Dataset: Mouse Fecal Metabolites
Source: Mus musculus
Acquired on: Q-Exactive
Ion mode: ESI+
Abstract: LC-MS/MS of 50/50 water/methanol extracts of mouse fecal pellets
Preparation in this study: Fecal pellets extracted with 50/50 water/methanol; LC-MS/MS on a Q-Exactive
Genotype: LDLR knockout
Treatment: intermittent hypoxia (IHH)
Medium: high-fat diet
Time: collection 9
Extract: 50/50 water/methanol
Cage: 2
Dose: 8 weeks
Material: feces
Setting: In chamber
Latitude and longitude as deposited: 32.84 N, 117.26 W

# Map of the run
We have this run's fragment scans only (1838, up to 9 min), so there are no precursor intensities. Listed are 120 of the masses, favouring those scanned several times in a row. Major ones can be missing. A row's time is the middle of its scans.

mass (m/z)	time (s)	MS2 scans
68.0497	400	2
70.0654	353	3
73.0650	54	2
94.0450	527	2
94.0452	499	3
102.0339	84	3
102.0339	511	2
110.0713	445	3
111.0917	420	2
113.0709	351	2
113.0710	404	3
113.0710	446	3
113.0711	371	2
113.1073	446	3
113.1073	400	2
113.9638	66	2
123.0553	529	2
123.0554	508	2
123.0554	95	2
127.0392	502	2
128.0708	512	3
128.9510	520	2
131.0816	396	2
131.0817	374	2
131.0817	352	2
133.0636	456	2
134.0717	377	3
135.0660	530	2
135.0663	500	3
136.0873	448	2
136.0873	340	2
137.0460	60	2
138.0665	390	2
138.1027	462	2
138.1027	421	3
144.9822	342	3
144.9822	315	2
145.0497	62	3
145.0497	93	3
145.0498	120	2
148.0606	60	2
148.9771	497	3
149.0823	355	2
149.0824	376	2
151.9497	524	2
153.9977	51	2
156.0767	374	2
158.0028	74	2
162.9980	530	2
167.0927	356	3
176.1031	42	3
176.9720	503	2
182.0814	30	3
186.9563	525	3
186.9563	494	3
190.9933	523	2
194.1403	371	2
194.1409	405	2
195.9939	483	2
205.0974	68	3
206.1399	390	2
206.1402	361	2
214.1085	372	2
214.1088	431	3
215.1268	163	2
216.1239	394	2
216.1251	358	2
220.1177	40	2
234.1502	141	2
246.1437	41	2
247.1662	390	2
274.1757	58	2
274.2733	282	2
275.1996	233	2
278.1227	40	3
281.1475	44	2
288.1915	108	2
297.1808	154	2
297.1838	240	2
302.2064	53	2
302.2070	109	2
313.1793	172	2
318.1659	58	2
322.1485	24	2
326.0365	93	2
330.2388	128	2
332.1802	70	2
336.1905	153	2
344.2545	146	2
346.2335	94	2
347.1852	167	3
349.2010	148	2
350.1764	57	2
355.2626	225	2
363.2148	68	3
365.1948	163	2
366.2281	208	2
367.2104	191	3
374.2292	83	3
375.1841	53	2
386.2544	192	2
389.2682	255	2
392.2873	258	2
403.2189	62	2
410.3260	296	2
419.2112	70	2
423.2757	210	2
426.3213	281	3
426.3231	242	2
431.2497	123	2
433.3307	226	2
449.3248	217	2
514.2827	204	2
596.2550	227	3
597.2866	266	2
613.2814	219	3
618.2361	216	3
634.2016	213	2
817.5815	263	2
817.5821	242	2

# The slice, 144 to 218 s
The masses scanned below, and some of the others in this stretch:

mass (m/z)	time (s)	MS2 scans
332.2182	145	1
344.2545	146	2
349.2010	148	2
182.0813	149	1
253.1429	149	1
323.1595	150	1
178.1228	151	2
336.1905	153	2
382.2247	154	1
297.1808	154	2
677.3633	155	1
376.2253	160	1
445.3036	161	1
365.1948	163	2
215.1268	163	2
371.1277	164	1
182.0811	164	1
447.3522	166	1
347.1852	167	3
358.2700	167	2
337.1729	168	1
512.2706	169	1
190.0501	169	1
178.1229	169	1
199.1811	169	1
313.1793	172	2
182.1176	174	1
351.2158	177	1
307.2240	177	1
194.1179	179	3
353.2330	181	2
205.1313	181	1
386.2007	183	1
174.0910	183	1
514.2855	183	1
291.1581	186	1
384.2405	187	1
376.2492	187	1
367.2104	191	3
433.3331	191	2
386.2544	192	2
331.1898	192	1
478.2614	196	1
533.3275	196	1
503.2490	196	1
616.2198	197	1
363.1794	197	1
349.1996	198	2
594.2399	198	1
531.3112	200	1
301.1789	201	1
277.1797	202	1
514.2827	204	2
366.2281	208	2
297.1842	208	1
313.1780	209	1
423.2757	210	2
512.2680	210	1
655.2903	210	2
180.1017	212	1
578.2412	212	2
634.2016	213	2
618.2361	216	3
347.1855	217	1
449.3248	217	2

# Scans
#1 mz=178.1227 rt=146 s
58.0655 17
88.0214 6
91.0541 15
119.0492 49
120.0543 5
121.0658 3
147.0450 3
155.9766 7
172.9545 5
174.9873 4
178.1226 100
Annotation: Composition C11H16NO+; not identified further.
Structure candidates for C11H16NO [M]+, most likely first:
- (3-formylphenyl)methyl-trimethylazanium, C[N+](C)(C)Cc1cccc(C=O)c1 0.27
- (2-formylphenyl)methyl-trimethylazanium, C[N+](C)(C)Cc1ccccc1C=O 0.27
- trimethyl(phenacyl)azanium, C[N+](C)(C)CC(=O)c1ccccc1 0.16
- (4-formylphenyl)methyl-trimethylazanium, C[N+](C)(C)Cc1ccc(C=O)cc1 0.04
- not listed 0.26

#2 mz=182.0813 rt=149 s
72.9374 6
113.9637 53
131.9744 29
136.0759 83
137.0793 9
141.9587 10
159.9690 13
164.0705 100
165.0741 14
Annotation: Ion C9H12NO3+, likely [M+H]+ of C9H11NO3; structure open.

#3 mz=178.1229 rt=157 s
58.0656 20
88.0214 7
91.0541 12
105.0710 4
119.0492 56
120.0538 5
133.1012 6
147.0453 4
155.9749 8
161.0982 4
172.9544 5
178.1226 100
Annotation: Composition C11H16NO+; not identified further.
Structure candidates for C11H16NO [M]+, most likely first:
- (3-formylphenyl)methyl-trimethylazanium, C[N+](C)(C)Cc1cccc(C=O)c1 0.27
- (2-formylphenyl)methyl-trimethylazanium, C[N+](C)(C)Cc1ccccc1C=O 0.27
- trimethyl(phenacyl)azanium, C[N+](C)(C)CC(=O)c1ccccc1 0.16
- (4-formylphenyl)methyl-trimethylazanium, C[N+](C)(C)Cc1ccc(C=O)cc1 0.04
- not listed 0.26

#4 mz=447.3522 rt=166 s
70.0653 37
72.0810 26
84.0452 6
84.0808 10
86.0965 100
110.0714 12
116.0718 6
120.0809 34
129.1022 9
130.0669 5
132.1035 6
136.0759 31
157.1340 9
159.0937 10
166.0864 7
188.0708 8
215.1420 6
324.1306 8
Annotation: Fragments with one fitting formula: 136.0759 C8H10NO+, 120.0809 C8H10N+, 86.0965 C5H12N+, 72.0810 C4H10N+, 70.0653 C4H8N+. Possible markers: 136.0759 (tyrosine immonium), 120.0809 (phenylalanine immonium), 86.0965 (leucine or isoleucine immonium).

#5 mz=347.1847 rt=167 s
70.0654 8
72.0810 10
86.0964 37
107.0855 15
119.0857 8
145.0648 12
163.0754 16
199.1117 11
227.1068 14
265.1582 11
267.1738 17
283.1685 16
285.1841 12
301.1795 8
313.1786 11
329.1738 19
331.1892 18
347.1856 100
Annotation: Losses from the precursor: H2O to 329.1738, CH2O2 to 301.1795, CH2O2 + H2O to 283.1685. Fragments with one fitting formula: 119.0857 C9H11+, 107.0855 C8H11+, 86.0964 C5H12N+, 72.0810 C4H10N+, 70.0654 C4H8N+. Possible markers: 86.0964 (leucine or isoleucine immonium), 70.0654 (proline immonium).

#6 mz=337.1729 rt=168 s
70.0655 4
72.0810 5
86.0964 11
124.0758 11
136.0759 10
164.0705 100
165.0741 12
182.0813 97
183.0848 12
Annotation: Fragments with one fitting formula: 136.0759 C8H10NO+, 124.0758 C7H10NO+, 86.0964 C5H12N+.

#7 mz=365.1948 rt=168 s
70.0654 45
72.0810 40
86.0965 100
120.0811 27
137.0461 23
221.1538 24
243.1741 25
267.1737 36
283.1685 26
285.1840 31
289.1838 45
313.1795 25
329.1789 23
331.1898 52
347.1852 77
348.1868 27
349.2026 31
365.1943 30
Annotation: Losses from the precursor: H2O to 347.1852. Fragments with one fitting formula: 120.0811 C8H10N+, 86.0965 C5H12N+, 72.0810 C4H10N+, 70.0654 C4H8N+. Possible markers: 120.0811 (phenylalanine immonium), 86.0965 (leucine or isoleucine immonium), 70.0654 (proline immonium). Tentative formulas, best first: C19H26N4NaO2+ 0.08.

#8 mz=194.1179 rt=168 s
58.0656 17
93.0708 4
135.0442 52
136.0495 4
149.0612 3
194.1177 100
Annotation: Composition C11H16NO2+; not identified further.

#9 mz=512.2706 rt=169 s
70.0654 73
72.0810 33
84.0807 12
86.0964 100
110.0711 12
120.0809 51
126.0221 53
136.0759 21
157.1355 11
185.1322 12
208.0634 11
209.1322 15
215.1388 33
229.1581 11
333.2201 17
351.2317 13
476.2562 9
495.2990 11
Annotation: Tentative composition C26H42NO7S+. A better scan would help confirm this.

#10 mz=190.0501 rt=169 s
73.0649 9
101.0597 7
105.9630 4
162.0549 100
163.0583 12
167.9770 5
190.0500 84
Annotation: Losses from the precursor: CO to 162.0549. Tentatively Kynurenic acid, O=C(O)c1cc(=O)c2ccccc2[nH]1 (C10H7NO3, [M+H]+).
Structure candidates for C10H7NO3 [M+H]+, most likely first:
- Kynurenic acid, O=C(O)c1cc(=O)c2ccccc2[nH]1 0.54
- 8-hydroxy-2-quinolinecarboxylic acid, O=C(O)c1ccc2cccc(O)c2n1 0.05
- not listed 0.41

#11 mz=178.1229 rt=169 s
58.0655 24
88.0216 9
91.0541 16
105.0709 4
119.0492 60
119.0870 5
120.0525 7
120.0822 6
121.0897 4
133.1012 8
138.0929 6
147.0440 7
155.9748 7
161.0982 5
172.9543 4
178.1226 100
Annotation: Losses from the precursor: CH3NO to 133.1012, C3H9N to 119.0492. Ion C11H16NO+, likely [M+H]+ of C11H15NO; structure open. A better scan would help confirm this.

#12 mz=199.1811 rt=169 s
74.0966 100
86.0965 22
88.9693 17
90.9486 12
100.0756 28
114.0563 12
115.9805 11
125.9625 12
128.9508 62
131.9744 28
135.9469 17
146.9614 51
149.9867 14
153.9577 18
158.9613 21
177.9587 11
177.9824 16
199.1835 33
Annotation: Ion C11H23N2O+, likely [M+H]+ of C11H22N2O; structure open. Some main peaks are unassigned, so the spectrum may be mixed.

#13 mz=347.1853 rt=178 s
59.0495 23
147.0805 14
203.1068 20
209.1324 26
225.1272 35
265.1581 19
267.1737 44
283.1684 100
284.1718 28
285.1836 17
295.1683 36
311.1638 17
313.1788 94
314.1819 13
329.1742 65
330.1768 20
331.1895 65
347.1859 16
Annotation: Fragments: 329.1742 C20H25O4+, 283.1684 C19H23O2+, 267.1737 C19H23O+. Composition C20H27O5+; not identified further.

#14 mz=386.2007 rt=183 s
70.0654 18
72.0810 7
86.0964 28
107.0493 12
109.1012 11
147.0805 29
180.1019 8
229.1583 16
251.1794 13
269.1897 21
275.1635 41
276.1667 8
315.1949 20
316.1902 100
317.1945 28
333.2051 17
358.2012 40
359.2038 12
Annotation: Fragments with one fitting formula: 109.1012 C8H13+, 107.0493 C7H7O+, 86.0964 C5H12N+, 72.0810 C4H10N+, 70.0654 C4H8N+. Possible markers: 86.0964 (leucine or isoleucine immonium), 70.0654 (proline immonium).

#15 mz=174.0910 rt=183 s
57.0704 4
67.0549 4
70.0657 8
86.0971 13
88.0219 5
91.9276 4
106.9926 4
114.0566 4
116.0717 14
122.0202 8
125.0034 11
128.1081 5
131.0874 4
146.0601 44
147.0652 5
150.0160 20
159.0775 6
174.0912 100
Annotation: Losses from the precursor: C2H4 to 146.0601. Assigned product ions: 146.0601 C9H8NO+, 70.0657 C4H8N+, 67.0549 C5H7+. Tentative composition C11H12NO+.

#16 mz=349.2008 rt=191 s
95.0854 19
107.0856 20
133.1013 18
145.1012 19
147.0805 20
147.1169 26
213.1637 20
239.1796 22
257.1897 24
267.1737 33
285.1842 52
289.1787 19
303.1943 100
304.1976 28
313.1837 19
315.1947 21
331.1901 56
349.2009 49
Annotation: Assigned ions: 331.1901 C20H27O4+, 303.1943 C19H27O3+, 285.1842 C19H25O2+. Formula only (level 4): ion C20H29O5+; adduct uncertain.

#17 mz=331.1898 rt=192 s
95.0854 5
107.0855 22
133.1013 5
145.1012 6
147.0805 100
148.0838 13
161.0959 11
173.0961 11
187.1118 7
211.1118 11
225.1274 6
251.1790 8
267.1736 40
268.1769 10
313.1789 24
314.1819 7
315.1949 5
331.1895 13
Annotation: Composition C20H27O4+; not identified further.

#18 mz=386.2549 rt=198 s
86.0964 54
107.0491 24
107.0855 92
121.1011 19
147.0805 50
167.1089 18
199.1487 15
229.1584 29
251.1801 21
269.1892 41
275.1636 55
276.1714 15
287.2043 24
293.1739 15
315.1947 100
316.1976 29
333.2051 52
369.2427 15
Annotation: Fragments: 315.1947 C20H27O3+, 275.1636 C17H23O3+, 107.0855 C8H11+. Composition C20H36NO6+; not identified further.

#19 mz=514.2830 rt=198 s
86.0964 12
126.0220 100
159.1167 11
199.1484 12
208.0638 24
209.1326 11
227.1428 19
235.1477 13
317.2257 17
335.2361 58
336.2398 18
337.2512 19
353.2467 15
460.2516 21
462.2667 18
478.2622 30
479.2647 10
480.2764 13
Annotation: Composition C26H44NO7S+; not identified further. Likely class: Steroids and steroid derivatives.

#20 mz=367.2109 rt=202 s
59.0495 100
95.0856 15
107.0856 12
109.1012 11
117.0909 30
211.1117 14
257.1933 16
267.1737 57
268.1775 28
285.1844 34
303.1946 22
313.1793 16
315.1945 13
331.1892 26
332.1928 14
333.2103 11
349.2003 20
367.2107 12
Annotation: Composition C20H31O6+; not identified further.

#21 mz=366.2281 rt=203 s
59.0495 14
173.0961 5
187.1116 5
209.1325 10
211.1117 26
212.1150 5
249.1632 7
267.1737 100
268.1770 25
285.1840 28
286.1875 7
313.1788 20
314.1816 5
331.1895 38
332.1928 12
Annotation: Fragment formulas: 331.1895 C20H27O4+, 313.1788 C20H25O3+, 285.1840 C19H25O2+, 267.1737 C19H23O+. Ion C20H32NO5+, likely [M+NH4]+ of C20H28O5; structure open. Likely class: Prenol lipids.

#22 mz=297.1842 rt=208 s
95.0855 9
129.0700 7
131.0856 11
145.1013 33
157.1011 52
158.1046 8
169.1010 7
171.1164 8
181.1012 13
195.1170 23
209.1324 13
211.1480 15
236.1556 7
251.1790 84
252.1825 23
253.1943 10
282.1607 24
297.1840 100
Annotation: Assigned ions: 251.1790 C19H23+, 211.1480 C16H19+, 209.1324 C16H17+, 195.1170 C15H15+, 157.1011 C12H13+, 145.1013 C11H13+. Composition C20H25O2+; not identified further.

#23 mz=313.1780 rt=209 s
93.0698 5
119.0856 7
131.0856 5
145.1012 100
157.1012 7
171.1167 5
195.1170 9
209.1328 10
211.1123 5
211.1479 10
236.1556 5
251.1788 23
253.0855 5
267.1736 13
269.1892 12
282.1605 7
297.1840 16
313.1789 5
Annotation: Composition C20H25O3+; not identified further.

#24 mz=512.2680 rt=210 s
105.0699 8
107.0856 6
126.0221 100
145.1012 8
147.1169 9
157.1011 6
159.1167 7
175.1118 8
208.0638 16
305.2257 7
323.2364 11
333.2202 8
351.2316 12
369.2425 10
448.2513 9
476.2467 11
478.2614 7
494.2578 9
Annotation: Fragment formulas: 351.2316 C24H31O2+, 208.0638 C7H14NO4S+, 126.0221 C2H8NO3S+. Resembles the [M+H-H2O]+ spectrum of taurohyocholic acid (CC(CCC(=O)NCCS(=O)(=O)O)C1CCC2C3C(O)C(O)C4CC(O)CCC4(C)C3CCC12C, m/z 498.2884); the precursor differs by +O -H2. (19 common, 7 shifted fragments) Ion formula C26H42NO7S+. The link is tentative.

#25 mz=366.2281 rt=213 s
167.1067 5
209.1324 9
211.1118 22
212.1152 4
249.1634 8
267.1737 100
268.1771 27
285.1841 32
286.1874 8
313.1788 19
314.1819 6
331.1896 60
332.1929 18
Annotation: Fragment formulas: 331.1896 C20H27O4+, 285.1841 C19H25O2+, 267.1737 C19H23O+. Ion C20H32NO5+, likely [M+NH4]+ of C20H28O5; structure open.

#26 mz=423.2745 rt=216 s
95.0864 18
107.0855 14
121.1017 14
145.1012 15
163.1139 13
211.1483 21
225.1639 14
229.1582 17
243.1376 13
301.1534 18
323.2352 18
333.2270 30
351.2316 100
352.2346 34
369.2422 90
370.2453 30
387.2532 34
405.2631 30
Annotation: Assigned product ions: 405.2631 C24H37O5+, 387.2532 C24H35O4+, 369.2422 C24H33O3+, 351.2316 C24H31O2+, 333.2270 C17H33O6+, 211.1483 C16H19+. Ion C24H39O6+, likely [M+H]+ of C24H38O6; structure open.
Structure candidates for C24H38O6 [M+H]+, most likely first:
- CC(CCC(=O)O)C1CCC2C3C(O)CC4CC(O)CCC4(C)C3C(=O)C(O)C12C 0.23
- CC(CCC(=O)O)C1CCC2C3C(=O)C(O)C4CC(O)CCC4(C)C3CC(O)C12C 0.14
- CC(CCC(=O)O)C1CCC2C3C(O)CC4CC(O)CCC4(C)C3(O)CC(=O)C12C 0.04
- not listed 0.59

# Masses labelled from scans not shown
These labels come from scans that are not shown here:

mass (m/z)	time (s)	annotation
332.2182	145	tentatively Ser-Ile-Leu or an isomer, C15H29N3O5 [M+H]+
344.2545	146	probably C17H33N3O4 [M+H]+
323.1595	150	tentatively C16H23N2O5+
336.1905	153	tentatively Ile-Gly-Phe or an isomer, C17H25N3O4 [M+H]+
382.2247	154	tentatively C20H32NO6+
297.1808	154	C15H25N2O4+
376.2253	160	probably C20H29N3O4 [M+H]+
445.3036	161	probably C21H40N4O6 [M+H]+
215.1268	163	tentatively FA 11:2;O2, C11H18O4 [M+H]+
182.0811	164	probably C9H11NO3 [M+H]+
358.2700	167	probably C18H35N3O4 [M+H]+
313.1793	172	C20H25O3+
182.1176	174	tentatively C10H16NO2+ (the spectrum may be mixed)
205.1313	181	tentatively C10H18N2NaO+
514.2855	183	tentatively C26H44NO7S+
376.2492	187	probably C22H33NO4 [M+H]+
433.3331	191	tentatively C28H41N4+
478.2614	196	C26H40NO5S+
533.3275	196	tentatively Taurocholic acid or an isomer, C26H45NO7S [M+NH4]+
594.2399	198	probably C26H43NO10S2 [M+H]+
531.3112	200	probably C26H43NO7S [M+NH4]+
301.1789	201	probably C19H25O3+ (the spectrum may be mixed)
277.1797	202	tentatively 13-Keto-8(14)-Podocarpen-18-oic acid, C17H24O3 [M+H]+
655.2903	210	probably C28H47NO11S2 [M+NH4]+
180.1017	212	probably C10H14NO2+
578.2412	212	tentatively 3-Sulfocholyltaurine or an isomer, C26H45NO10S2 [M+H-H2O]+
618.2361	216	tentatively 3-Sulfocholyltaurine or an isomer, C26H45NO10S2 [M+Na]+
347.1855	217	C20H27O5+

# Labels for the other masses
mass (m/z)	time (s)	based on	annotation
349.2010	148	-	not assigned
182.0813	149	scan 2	probably C9H11NO3 [M+H]+
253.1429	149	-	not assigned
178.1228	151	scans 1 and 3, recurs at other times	C11H16NO+ (perhaps background, or a peak's tail)
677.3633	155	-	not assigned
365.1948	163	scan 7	not assigned
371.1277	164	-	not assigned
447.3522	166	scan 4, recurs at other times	not assigned (perhaps background, or a peak's tail)
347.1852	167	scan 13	C20H27O5+
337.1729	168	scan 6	not assigned
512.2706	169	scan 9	tentatively C26H42NO7S+
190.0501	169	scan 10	tentatively Kynurenic acid, C10H7NO3 [M+H]+
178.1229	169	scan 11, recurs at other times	probably C11H15NO [M+H]+ (perhaps background, or a peak's tail)
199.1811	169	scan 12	probably C11H22N2O [M+H]+ (the spectrum may be mixed)
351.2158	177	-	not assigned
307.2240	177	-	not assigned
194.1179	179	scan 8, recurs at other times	C11H16NO2+ (perhaps background, or a peak's tail)
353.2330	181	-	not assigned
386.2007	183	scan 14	not assigned
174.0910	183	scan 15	tentatively C11H12NO+
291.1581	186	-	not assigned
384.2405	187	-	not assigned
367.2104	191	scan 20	C20H31O6+
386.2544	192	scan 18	C20H36NO6+
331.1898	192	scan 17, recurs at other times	C20H27O4+ (perhaps background, or a peak's tail)
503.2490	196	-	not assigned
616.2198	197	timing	probably [M+Na]+ of the molecule that gives 594.2399 (C26H43NO10S2)
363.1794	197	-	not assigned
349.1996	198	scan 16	C20H29O5+
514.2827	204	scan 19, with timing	probably [M+H]+ of the molecule that gives 531.3112 (C26H43NO7S)
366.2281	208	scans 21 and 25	probably C20H28O5 [M+NH4]+
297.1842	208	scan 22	C20H25O2+
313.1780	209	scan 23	C20H25O3+
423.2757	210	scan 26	probably C24H38O6 [M+H]+
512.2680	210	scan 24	C26H42NO7S+
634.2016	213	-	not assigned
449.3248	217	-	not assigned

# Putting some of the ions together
- At 198 s, 2 masses probably come from one molecule, C26H43NO10S2: 594.2399 [M+H]+ and 616.2198 [M+Na]+.
- At 200 s, 2 masses probably come from one molecule, C26H43NO7S: 531.3112 [M+NH4]+ and 514.2827 [M+H]+.